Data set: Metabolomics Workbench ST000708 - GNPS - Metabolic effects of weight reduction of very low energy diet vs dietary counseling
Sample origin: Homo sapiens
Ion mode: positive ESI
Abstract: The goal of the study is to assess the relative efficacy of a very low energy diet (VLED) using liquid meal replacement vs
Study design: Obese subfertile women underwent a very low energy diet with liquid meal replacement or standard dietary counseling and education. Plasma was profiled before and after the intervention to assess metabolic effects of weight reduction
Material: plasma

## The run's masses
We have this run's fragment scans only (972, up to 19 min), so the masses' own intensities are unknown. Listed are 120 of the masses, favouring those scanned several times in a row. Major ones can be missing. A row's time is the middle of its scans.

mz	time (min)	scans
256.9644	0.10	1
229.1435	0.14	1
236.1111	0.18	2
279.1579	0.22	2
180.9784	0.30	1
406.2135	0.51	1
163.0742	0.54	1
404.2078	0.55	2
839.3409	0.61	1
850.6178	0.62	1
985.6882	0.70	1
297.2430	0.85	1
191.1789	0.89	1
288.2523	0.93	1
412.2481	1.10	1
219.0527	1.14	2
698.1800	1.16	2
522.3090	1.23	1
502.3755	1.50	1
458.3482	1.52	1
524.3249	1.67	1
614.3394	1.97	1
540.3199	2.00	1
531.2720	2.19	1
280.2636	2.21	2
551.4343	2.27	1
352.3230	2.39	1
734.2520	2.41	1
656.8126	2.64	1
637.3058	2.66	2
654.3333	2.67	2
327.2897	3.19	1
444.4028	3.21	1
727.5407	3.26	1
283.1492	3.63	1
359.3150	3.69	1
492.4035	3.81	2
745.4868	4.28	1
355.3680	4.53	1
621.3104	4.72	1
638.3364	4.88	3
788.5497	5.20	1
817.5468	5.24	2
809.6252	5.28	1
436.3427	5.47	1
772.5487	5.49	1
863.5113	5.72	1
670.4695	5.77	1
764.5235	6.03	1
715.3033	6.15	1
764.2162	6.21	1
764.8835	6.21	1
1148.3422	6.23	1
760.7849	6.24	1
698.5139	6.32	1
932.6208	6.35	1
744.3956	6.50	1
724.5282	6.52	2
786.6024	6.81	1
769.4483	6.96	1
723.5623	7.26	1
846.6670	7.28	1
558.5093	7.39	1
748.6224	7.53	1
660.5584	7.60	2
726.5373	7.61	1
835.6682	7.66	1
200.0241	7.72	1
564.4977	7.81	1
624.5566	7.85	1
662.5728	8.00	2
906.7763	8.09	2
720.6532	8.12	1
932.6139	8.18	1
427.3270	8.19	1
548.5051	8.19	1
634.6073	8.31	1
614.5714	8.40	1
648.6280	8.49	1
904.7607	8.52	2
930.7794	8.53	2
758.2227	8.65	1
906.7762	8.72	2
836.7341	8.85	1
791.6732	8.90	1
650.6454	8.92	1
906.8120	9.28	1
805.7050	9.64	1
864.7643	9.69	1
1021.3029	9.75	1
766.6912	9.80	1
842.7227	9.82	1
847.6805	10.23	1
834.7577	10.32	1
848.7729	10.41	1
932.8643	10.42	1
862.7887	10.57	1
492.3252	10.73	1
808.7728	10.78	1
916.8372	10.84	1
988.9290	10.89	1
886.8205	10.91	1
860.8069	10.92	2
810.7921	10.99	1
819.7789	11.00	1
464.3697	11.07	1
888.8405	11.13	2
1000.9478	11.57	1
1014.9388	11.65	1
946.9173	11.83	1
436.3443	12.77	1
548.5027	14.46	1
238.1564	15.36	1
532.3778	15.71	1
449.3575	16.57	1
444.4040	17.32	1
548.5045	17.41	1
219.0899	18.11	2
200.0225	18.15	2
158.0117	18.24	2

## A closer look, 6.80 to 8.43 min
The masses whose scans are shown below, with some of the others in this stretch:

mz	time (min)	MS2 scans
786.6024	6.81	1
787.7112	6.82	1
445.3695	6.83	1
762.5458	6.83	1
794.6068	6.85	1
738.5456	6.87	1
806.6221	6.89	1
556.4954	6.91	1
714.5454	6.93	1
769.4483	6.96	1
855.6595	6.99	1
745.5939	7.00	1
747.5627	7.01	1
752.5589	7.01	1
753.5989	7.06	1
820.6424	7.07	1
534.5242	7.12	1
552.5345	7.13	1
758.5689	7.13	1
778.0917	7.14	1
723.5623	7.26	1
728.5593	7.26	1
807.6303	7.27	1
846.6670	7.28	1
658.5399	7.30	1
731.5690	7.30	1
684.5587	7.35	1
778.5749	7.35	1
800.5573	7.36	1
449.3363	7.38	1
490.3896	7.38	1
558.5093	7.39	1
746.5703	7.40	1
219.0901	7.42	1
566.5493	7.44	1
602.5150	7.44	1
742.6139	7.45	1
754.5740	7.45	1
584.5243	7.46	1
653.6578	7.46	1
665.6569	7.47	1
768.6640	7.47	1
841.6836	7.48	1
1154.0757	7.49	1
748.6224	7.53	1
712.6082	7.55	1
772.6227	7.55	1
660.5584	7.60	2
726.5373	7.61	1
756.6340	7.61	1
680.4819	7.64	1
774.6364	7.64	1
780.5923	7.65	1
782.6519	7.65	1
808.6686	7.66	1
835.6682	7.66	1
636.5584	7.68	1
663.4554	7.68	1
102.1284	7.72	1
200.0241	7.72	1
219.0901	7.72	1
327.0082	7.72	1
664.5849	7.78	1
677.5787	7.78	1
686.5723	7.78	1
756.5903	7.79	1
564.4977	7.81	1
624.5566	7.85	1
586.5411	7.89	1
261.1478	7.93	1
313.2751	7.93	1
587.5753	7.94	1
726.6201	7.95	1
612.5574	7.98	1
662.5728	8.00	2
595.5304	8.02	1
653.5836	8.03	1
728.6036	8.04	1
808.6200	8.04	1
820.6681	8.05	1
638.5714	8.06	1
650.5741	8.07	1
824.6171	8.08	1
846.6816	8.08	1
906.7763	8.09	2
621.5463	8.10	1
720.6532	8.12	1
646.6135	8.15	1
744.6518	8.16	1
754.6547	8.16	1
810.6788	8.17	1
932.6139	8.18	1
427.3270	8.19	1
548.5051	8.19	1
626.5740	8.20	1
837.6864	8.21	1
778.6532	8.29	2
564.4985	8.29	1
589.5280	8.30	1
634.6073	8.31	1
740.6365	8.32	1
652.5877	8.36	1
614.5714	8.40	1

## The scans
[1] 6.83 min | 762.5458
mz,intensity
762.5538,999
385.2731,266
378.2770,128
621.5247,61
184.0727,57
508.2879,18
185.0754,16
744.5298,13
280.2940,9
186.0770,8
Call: Precursor ion composition C44H77NO7P+; no structure assigned.
Fragment ions: 744.5298: C44H75NO6P+ (loss of H2O) | 621.5247: C42H69O3+ | 184.0727: C5H15NO4P+

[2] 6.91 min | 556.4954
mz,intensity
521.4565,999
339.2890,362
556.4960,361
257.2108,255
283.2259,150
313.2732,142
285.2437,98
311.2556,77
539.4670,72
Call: Level 3: DG 30:1 | C33H62O5 | [M+NH4]+.
Fragment ions: 556.4960: C33H66NO5+ (precursor) | 539.4670: C33H63O5+ (loss of NH3) | 521.4565: C33H61O4+ (loss of H2O + NH3) | 339.2890: C21H39O3+ | 313.2732: C19H37O3+ | 311.2556: C19H35O3+ | 285.2437: C17H33O3+ | 283.2259: C17H31O3+ | 257.2108: C15H29O3+

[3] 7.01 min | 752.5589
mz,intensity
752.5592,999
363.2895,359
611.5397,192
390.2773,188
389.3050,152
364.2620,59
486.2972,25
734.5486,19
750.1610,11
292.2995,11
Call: Likely formula C43H78NO7P ([M+H]+, ion C43H79NO7P+). Likely class: Glycerophospholipids.
Fragment ions: 752.5592: C43H79NO7P+ (precursor) | 734.5486: C43H77NO6P+ (loss of H2O) | 611.5397: C41H71O3+ | 486.2972: C25H45NO6P+ | 389.3050: C25H41O3+ | 363.2895: C23H39O3+

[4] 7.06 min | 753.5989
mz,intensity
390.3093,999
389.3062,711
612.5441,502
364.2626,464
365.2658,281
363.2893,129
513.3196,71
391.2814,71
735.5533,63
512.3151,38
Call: Tentative formulas, best first: C43H81N2O8+ 0.13. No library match.

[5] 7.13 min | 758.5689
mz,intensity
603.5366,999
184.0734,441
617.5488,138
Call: The ion is C42H81NO8P+. Likely class: Glycerophospholipids.
Fragment ions: 617.5488: C40H73O4+ | 603.5366: C39H71O4+ | 184.0734: C5H15NO4P+

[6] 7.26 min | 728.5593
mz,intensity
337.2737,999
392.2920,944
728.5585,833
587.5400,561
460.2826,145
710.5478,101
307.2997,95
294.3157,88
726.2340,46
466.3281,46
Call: The ion is C41H79NO7P+. Likely class: Glycerophospholipids.
Fragment ions: 728.5585: C41H79NO7P+ (precursor) | 710.5478: C41H77NO6P+ (loss of H2O) | 587.5400: C39H71O3+ | 466.3281: C23H49NO6P+ | 460.2826: C23H43NO6P+ | 337.2737: C21H37O3+ | 307.2997: C21H39O+ | 294.3157: C20H40N+

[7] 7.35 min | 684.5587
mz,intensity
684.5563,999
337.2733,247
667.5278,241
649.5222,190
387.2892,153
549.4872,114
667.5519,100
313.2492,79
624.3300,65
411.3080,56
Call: The ion is C43H74NO5+. Likely class: Glycerolipids.
Fragment ions: 684.5563: C43H74NO5+ (precursor) | 667.5519: C43H73NO4+• | 667.5278: C43H71O5+ (loss of NH3) | 649.5222: C43H69O4+ (loss of H2O + NH3) | 549.4872: C35H65O4+ | 411.3080: C24H43O5+ | 387.2892: C25H39O3+ | 337.2733: C21H37O3+

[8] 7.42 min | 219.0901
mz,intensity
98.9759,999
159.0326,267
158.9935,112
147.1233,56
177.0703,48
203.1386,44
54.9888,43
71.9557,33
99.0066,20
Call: Reads as metal adduct ion.

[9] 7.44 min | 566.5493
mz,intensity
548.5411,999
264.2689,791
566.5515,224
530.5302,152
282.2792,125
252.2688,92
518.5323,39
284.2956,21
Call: The fragments point to ceramide: Cer 18:1;O2/18:0, C36H71NO3, [M+H]+.
Fragment ions: 566.5515: C36H72NO3+ (precursor) | 548.5411: C36H70NO2+ (loss of H2O) | 530.5302: C36H68NO+ (loss of 2 H2O) | 282.2792: C18H36NO+ | 264.2689: C18H34N+ | 252.2688: C17H34N+

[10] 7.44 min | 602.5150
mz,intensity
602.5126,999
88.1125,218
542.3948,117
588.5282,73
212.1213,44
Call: Best ion formula, uncertain: C38H68NO4+.

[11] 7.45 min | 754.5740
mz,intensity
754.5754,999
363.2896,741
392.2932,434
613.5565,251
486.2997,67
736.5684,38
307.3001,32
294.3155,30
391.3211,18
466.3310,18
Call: The ion is C43H81NO7P+.
Fragment ions: 754.5754: C43H81NO7P+ (precursor) | 736.5684: C43H79NO6P+ (loss of H2O) | 613.5565: C41H73O3+ | 486.2997: C25H45NO6P+ | 363.2896: C23H39O3+ | 307.3001: C21H39O+ | 294.3155: C20H40N+

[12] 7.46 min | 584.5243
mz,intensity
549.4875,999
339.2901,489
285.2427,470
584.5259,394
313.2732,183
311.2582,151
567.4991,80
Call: Level 3: DG 32:1 | C35H66O5 | [M+NH4]+.
Fragment ions: 584.5259: C35H70NO5+ (precursor) | 567.4991: C35H67O5+ (loss of NH3) | 549.4875: C35H65O4+ (loss of H2O + NH3) | 339.2901: C21H39O3+ | 313.2732: C19H37O3+ | 311.2582: C19H35O3+ | 285.2427: C17H33O3+

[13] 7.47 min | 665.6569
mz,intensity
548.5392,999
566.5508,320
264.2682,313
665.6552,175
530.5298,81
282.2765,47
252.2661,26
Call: Probably Cer 42:2;O2, C42H81NO3, as [M+NH4]+.
Fragment ions: 665.6552: C42H85N2O3+ (precursor) | 566.5508: C36H72NO3+ (loss of C6H13N) | 548.5392: C36H70NO2+ | 264.2682: C18H34N+

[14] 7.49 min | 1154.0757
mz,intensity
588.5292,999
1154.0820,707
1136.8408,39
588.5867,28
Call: Appears at about the same time as scan 9, and together they fit one molecule, C36H71NO3, as [M+H]+ there and [2M+Na]+ here. That would make the ion C72H142N2NaO6+.

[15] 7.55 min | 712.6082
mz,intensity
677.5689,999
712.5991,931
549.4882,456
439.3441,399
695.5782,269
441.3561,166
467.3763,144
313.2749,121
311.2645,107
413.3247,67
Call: Mass differences fit NH3 to 695.5782, H2O + NH3 to 677.5689. No confident formula. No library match.

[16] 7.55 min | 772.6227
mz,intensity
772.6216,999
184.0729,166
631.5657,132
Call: Likely formula C44H86NO7P ([M+H]+, ion C44H87NO7P+). Likely class: Glycerophospholipids.
Fragment ions: 772.6216: C44H87NO7P+ (precursor) | 631.5657: C41H75O4+ | 184.0729: C5H15NO4P+

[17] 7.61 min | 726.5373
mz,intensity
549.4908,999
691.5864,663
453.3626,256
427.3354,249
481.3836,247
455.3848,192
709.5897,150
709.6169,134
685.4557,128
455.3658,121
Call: The ion is C39H78NNaO7P+. Another ion of the same compound would help confirm this.

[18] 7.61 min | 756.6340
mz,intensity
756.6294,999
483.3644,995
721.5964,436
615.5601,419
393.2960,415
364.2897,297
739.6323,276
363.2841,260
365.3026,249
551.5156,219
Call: The ion is C44H86NO8+. Likely class: Glycerolipids.
Fragment ions: 756.6294: C44H86NO8+ (precursor) | 721.5964: C44H81O7+ (loss of H2O + NH3) | 615.5601: C37H75O6+ | 483.3644: C28H51O6+ | 365.3026: C23H41O3+

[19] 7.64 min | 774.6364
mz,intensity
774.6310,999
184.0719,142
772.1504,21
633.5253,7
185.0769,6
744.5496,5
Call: [M+H]+ of PC O-36:1, C44H88NO7P (rule-based lipid annotation).
Fragment ions: 774.6310: C44H89NO7P+ (precursor) | 633.5253: C36H74O6P+ | 184.0719: C5H15NO4P+

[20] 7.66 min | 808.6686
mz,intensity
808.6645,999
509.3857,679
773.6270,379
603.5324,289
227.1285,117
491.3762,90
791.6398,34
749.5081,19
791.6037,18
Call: Best ion formula, uncertain: C48H90NO8+.
Fragment ions: 808.6645: C48H90NO8+ (precursor) | 791.6398: C48H87O8+ (loss of NH3) | 773.6270: C48H85O7+ (loss of H2O + NH3) | 603.5324: C39H71O4+ | 509.3857: C30H53O6+ | 491.3762: C30H51O5+ | 227.1285: C12H19O4+

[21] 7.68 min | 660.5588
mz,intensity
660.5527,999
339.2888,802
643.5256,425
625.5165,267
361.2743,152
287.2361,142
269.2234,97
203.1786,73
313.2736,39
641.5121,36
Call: diacylglycerol; DG 18:1_20:4; C41H70O5; [M+NH4]+. Chain lengths come from the fragments; sn-positions and double-bond positions are open.
Fragment ions: 660.5527: C41H74NO5+ (precursor) | 643.5256: C41H71O5+ (loss of NH3) | 625.5165: C41H69O4+ (loss of H2O + NH3) | 361.2743: C23H37O3+ | 339.2888: C21H39O3+ | 313.2736: C19H37O3+ | 287.2361: C20H31O+ | 203.1786: C15H23+

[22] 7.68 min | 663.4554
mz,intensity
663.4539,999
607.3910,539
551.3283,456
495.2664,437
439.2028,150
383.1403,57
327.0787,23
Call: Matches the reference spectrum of Tris(2,4-di-tert-butylphenyl)phosphate. Formula C42H63O4P, ion [M+H]+, structure CC(C)(C)c1ccc(OP(=O)(Oc2ccc(C(C)(C)C)cc2C(C)(C)C)Oc2ccc(C(C)(C)C)cc2C(C)(C)C)c(C(C)(C)C)c1. Belongs to Organic acids and derivatives > Organic phosphoric acids and derivatives.
Fragment ions: 663.4539: C42H64O4P+ (precursor) | 607.3910: C38H56O4P+ (loss of C4H8) | 551.3283: C34H48O4P+ | 495.2664: C30H40O4P+ | 439.2028: C26H32O4P+ | 383.1403: C22H24O4P+

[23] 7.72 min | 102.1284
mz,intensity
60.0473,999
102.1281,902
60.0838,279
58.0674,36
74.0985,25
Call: Best ion formula, uncertain: C6H16N+. Some main peaks are unassigned, so the spectrum may be mixed.

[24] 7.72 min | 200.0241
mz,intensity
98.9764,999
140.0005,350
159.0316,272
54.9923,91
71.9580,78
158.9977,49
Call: Probably not a sample metabolite as such: calcium adduct ion, CaC6H10NO4+.

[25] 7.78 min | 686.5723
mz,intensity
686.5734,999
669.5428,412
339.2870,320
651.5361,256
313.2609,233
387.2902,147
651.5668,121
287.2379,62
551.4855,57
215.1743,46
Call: The ion is C43H76NO5+.
Fragment ions: 686.5734: C43H76NO5+ (precursor) | 669.5428: C43H73O5+ (loss of NH3) | 651.5361: C43H71O4+ (loss of H2O + NH3) | 551.4855: C38H63O2+ | 387.2902: C25H39O3+ | 339.2870: C21H39O3+ | 287.2379: C20H31O+

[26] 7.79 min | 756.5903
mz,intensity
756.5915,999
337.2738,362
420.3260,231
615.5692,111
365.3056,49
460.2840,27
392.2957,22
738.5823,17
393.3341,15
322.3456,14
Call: Likely formula C43H82NO7P ([M+H]+, ion C43H83NO7P+). Likely class: Glycerophospholipids.
Fragment ions: 756.5915: C43H83NO7P+ (precursor) | 738.5823: C43H81NO6P+ (loss of H2O) | 615.5692: C41H75O3+ | 460.2840: C23H43NO6P+ | 420.3260: C22H47NO4P+ | 393.3341: C25H45O3+ | 392.2957: C27H38NO+ | 365.3056: C23H41O3+ | 337.2738: C21H37O3+

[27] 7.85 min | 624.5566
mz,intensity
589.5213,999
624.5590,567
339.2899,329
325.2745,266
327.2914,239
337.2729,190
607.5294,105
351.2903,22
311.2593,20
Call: The ion is C38H74NO5+. Likely class: Glycerolipids.
Fragment ions: 624.5590: C38H74NO5+ (precursor) | 607.5294: C38H71O5+ (loss of NH3) | 589.5213: C38H69O4+ (loss of H2O + NH3) | 339.2899: C21H39O3+ | 337.2729: C21H37O3+ | 325.2745: C20H37O3+

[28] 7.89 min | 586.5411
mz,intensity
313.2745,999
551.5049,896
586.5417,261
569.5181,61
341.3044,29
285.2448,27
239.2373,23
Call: [M+NH4]+ of DG 16:0_16:0, C35H68O5 (rule-based lipid annotation).
Fragment ions: 586.5417: C35H72NO5+ (precursor) | 551.5049: C35H67O4+ (loss of H2O + NH3) | 313.2745: C19H37O3+

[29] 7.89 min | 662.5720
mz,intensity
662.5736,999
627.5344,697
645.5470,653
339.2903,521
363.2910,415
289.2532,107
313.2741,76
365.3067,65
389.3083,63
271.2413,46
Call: diacylglycerol; DG 18:1_20:3; C41H72O5; [M+NH4]+.
Fragment ions: 662.5736: C41H76NO5+ (precursor) | 645.5470: C41H73O5+ (loss of NH3) | 627.5344: C41H71O4+ (loss of H2O + NH3) | 365.3067: C23H41O3+ | 363.2910: C23H39O3+ | 339.2903: C21H39O3+ | 313.2741: C19H37O3+ | 289.2532: C20H33O+ | 271.2413: C20H31+

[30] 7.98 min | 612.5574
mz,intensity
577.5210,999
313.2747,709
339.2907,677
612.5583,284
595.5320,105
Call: DG 16:0_18:1, C37H70O5, [M+NH4]+; diacylglycerol by its class-specific fragments. Chain lengths come from the fragments; sn-positions and double-bond positions are open.
Fragment ions: 612.5583: C37H74NO5+ (precursor) | 595.5320: C37H71O5+ (loss of NH3) | 577.5210: C37H69O4+ (loss of H2O + NH3) | 339.2907: C21H39O3+ | 313.2747: C19H37O3+

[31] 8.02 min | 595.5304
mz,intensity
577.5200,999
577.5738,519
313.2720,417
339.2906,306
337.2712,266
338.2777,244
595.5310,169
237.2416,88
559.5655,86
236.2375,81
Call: Elutes with scan 30, and together they fit one molecule, C37H70O5, as [M+NH4]+ there and [M+H]+ here. The ion is then C37H71O5+.
Fragment ions: 595.5310: C37H71O5+ (precursor) | 577.5200: C37H69O4+ (loss of H2O) | 339.2906: C21H39O3+ | 337.2712: C21H37O3+ | 313.2720: C19H37O3+

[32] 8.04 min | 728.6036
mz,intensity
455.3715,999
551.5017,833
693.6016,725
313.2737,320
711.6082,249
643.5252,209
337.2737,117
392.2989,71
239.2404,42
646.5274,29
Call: Best ion formula, uncertain: C42H82NO8+.
Fragment ions: 643.5252: C41H71O5+ | 551.5017: C35H67O4+ | 455.3715: C27H51O5+ | 392.2989: C20H42NO6+ | 337.2737: C21H37O3+ | 313.2737: C19H37O3+

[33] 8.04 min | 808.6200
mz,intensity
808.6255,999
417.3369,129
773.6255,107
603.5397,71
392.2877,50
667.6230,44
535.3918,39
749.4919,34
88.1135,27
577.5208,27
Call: Best ion formula, uncertain: C47H87NO7P+.

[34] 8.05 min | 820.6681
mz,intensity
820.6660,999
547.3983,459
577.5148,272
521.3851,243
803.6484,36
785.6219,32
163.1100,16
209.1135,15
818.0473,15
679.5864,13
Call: Best ion formula, uncertain: C49H90NO8+.
Fragment ions: 820.6660: C49H90NO8+ (precursor) | 577.5148: C37H69O4+ | 547.3983: C33H55O6+ | 521.3851: C31H53O6+

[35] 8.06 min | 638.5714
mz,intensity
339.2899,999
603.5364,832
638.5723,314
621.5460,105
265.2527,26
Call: The fragments point to diacylglycerol: DG 18:1_18:1, C39H72O5, [M+NH4]+.
Fragment ions: 638.5723: C39H76NO5+ (precursor) | 621.5460: C39H73O5+ (loss of NH3) | 603.5364: C39H71O4+ (loss of H2O + NH3) | 339.2899: C21H39O3+

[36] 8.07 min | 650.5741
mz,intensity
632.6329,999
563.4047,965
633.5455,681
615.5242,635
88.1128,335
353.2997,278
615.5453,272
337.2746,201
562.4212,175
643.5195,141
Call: Best ion formula, uncertain: C40H76NO5+.

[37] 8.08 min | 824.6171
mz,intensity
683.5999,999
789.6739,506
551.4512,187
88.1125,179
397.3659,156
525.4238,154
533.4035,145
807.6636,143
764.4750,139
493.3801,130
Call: Level 3: PE 42:4 | C47H86NO8P | [M+H]+. Only the total of carbons and double bonds is known.
Fragment ions: 683.5999: C45H79O4+ | 525.4238: C28H62O6P+ | 493.3801: C30H54O3P+ | 397.3659: C25H49O3+ | 88.1125: C5H14N+

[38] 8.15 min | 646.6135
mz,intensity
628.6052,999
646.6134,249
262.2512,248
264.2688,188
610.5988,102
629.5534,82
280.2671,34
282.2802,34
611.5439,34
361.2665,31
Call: Likely formula C42H79NO3 ([M+H]+, ion C42H80NO3+).
Fragment ions: 646.6134: C42H80NO3+ (precursor) | 628.6052: C42H78NO2+ (loss of H2O) | 264.2688: C18H34N+ | 262.2512: C18H32N+

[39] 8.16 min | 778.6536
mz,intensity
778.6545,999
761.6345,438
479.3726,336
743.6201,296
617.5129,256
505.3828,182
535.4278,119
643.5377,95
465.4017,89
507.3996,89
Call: Best ion formula, uncertain: C47H88NO7+. This scan alone may not settle the call.
Fragment ions: 778.6545: C47H88NO7+ (precursor) | 743.6201: C47H83O6+ (loss of H2O + NH3) | 617.5129: C39H69O5+ | 479.3726: C29H51O5+

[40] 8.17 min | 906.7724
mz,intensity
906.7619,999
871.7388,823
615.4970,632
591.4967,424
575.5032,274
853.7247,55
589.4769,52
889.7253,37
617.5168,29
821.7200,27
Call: Best ion formula, uncertain: C55H104NO8+.
Fragment ions: 871.7388: C55H99O7+ (loss of H2O + NH3) | 853.7247: C55H97O6+ (loss of 2 H2O + NH3) | 591.4967: C37H67O5+ | 575.5032: C37H67O4+

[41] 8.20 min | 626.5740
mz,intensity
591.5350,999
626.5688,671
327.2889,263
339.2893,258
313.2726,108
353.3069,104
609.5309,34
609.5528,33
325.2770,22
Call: Level 3: DG 35:1 | C38H72O5 | [M+NH4]+.
Fragment ions: 626.5688: C38H76NO5+ (precursor) | 591.5350: C38H71O4+ (loss of H2O + NH3) | 353.3069: C22H41O3+ | 339.2893: C21H39O3+ | 327.2889: C20H39O3+ | 313.2726: C19H37O3+

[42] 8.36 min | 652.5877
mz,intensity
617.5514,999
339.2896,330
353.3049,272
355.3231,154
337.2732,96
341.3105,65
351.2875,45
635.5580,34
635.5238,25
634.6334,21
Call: diacylglycerol; DG 37:2; C40H74O5; [M+NH4]+.
Fragment ions: 617.5514: C40H73O4+ (loss of H2O + NH3) | 353.3049: C22H41O3+ | 351.2875: C22H39O3+ | 339.2896: C21H39O3+ | 337.2732: C21H37O3+

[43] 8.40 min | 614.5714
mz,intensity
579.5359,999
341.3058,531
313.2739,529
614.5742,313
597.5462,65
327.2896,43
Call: [M+NH4]+ of DG 16:0_18:0, C37H72O5 (rule-based lipid annotation).
Fragment ions: 614.5742: C37H76NO5+ (precursor) | 597.5462: C37H73O5+ (loss of NH3) | 579.5359: C37H71O4+ (loss of H2O + NH3) | 341.3058: C21H41O3+ | 327.2896: C20H39O3+ | 313.2739: C19H37O3+

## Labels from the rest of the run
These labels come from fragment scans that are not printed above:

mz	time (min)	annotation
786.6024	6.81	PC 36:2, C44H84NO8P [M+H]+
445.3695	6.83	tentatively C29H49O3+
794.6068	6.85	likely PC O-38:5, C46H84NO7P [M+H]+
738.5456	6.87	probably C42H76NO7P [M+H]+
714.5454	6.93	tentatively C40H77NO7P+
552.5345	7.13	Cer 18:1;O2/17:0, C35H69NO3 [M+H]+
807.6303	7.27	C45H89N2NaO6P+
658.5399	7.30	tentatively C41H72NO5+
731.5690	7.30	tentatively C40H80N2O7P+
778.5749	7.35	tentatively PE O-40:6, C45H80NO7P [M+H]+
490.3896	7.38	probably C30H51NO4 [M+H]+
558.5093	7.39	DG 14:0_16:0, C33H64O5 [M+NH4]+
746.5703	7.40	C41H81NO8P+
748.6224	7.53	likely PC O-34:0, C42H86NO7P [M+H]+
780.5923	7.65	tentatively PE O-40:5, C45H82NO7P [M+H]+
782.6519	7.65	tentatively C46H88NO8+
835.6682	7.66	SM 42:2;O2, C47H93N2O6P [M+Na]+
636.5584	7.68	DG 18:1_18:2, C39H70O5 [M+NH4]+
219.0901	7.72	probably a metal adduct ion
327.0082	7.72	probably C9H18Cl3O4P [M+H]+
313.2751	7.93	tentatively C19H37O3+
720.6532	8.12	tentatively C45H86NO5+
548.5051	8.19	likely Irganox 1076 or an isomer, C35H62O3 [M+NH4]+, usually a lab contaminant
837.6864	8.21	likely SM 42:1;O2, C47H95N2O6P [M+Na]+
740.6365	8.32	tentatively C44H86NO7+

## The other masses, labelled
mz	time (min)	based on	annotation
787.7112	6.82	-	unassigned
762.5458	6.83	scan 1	C44H77NO7P+
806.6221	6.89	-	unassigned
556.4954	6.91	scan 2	DG 30:1, C33H62O5 [M+NH4]+
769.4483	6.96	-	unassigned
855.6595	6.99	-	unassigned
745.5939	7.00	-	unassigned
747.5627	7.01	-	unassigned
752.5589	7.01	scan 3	probably C43H78NO7P [M+H]+
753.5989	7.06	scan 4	unassigned
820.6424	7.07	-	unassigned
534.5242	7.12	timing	probably [M+H-H2O]+ of the molecule that gives 552.5345 (Cer 18:1;O2/17:0)
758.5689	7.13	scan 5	C42H81NO8P+
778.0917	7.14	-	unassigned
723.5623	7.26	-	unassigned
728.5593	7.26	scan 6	C41H79NO7P+
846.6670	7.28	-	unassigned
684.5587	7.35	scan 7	C43H74NO5+
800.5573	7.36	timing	probably [M+Na]+ of the molecule that gives 778.5749 (tentatively PE O-40:6)
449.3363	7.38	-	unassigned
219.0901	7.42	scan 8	probably a metal adduct ion
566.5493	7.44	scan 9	Cer 18:1;O2/18:0, C36H71NO3 [M+H]+
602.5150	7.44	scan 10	tentatively C38H68NO4+
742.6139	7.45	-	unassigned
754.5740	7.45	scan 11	C43H81NO7P+
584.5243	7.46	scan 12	DG 32:1, C35H66O5 [M+NH4]+
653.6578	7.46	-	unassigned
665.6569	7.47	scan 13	likely Cer 42:2;O2, C42H81NO3 [M+NH4]+
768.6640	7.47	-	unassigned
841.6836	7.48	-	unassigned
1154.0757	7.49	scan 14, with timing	probably [2M+Na]+ of the molecule that gives 566.5493 (Cer 18:1;O2/18:0)
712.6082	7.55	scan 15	unassigned
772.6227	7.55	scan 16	probably C44H86NO7P [M+H]+
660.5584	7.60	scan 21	DG 18:1_20:4, C41H70O5 [M+NH4]+
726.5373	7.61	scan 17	probably C39H78NNaO7P+
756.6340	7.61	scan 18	C44H86NO8+
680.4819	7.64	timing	probably [M+NH4]+ of the molecule that gives 663.4554 (putatively Tris(2,4-di-tert-butylphenyl)phosphate), usually a lab contaminant
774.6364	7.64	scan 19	PC O-36:1, C44H88NO7P [M+H]+
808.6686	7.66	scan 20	tentatively C48H90NO8+
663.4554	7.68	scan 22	putatively Tris(2,4-di-tert-butylphenyl)phosphate, C42H63O4P [M+H]+, usually a lab contaminant
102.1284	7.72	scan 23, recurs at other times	tentatively C6H16N+ (the spectrum may be mixed) (perhaps background, or a peak's tail)
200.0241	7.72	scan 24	probably a calcium adduct ion
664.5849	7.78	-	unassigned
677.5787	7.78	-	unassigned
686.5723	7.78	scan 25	C43H76NO5+
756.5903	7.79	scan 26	probably C43H82NO7P [M+H]+
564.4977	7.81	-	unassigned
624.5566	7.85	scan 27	C38H74NO5+
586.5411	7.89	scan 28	DG 16:0_16:0, C35H68O5 [M+NH4]+
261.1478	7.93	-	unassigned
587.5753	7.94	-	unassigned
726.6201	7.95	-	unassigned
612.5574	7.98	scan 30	DG 16:0_18:1, C37H70O5 [M+NH4]+
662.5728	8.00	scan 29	DG 18:1_20:3, C41H72O5 [M+NH4]+
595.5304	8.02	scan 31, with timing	probably [M+H]+ of the molecule that gives 612.5574 (DG 16:0_18:1)
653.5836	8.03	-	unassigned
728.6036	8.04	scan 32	tentatively C42H82NO8+
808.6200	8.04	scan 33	tentatively C47H87NO7P+
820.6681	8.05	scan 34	tentatively C49H90NO8+
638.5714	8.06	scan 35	DG 18:1_18:1, C39H72O5 [M+NH4]+
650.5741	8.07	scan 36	tentatively C40H76NO5+
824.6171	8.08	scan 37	PE 42:4, C47H86NO8P [M+H]+
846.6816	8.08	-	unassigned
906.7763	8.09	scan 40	tentatively C55H104NO8+
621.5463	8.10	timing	probably [M+H]+ of the molecule that gives 638.5714 (DG 18:1_18:1)
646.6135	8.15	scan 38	probably C42H79NO3 [M+H]+
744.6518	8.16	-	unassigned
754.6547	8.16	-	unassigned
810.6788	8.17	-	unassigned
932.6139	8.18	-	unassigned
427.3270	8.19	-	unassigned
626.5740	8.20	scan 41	DG 35:1, C38H72O5 [M+NH4]+
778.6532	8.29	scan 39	tentatively C47H88NO7+
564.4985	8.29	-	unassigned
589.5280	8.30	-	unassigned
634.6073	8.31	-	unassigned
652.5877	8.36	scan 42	DG 37:2, C40H74O5 [M+NH4]+
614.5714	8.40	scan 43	DG 16:0_18:0, C37H72O5 [M+NH4]+

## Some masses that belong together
- At 7.13 min, 2 masses probably come from one molecule, Cer 18:1;O2/17:0 (C35H69NO3): 552.5345 [M+H]+ and 534.5242 [M+H-H2O]+.
- At 7.35 min, 2 masses probably come from one molecule, tentatively PE O-40:6 (C45H80NO7P): 778.5749 [M+H]+ and 800.5573 [M+Na]+.
- At 7.44 min, 2 masses probably come from one molecule, Cer 18:1;O2/18:0 (C36H71NO3): 566.5493 [M+H]+ and 1154.0757 [2M+Na]+.
- At 7.68 min, 2 masses probably come from one molecule, putatively Tris(2,4-di-tert-butylphenyl)phosphate (C42H63O4P), usually a lab contaminant: 663.4554 [M+H]+ and 680.4819 [M+NH4]+.
- At 7.98 min, 2 masses probably come from one molecule, DG 16:0_18:1 (C37H70O5): 612.5574 [M+NH4]+ and 595.5304 [M+H]+.
- At 8.06 min, 2 masses probably come from one molecule, DG 18:1_18:1 (C39H72O5): 638.5714 [M+NH4]+ and 621.5463 [M+H]+.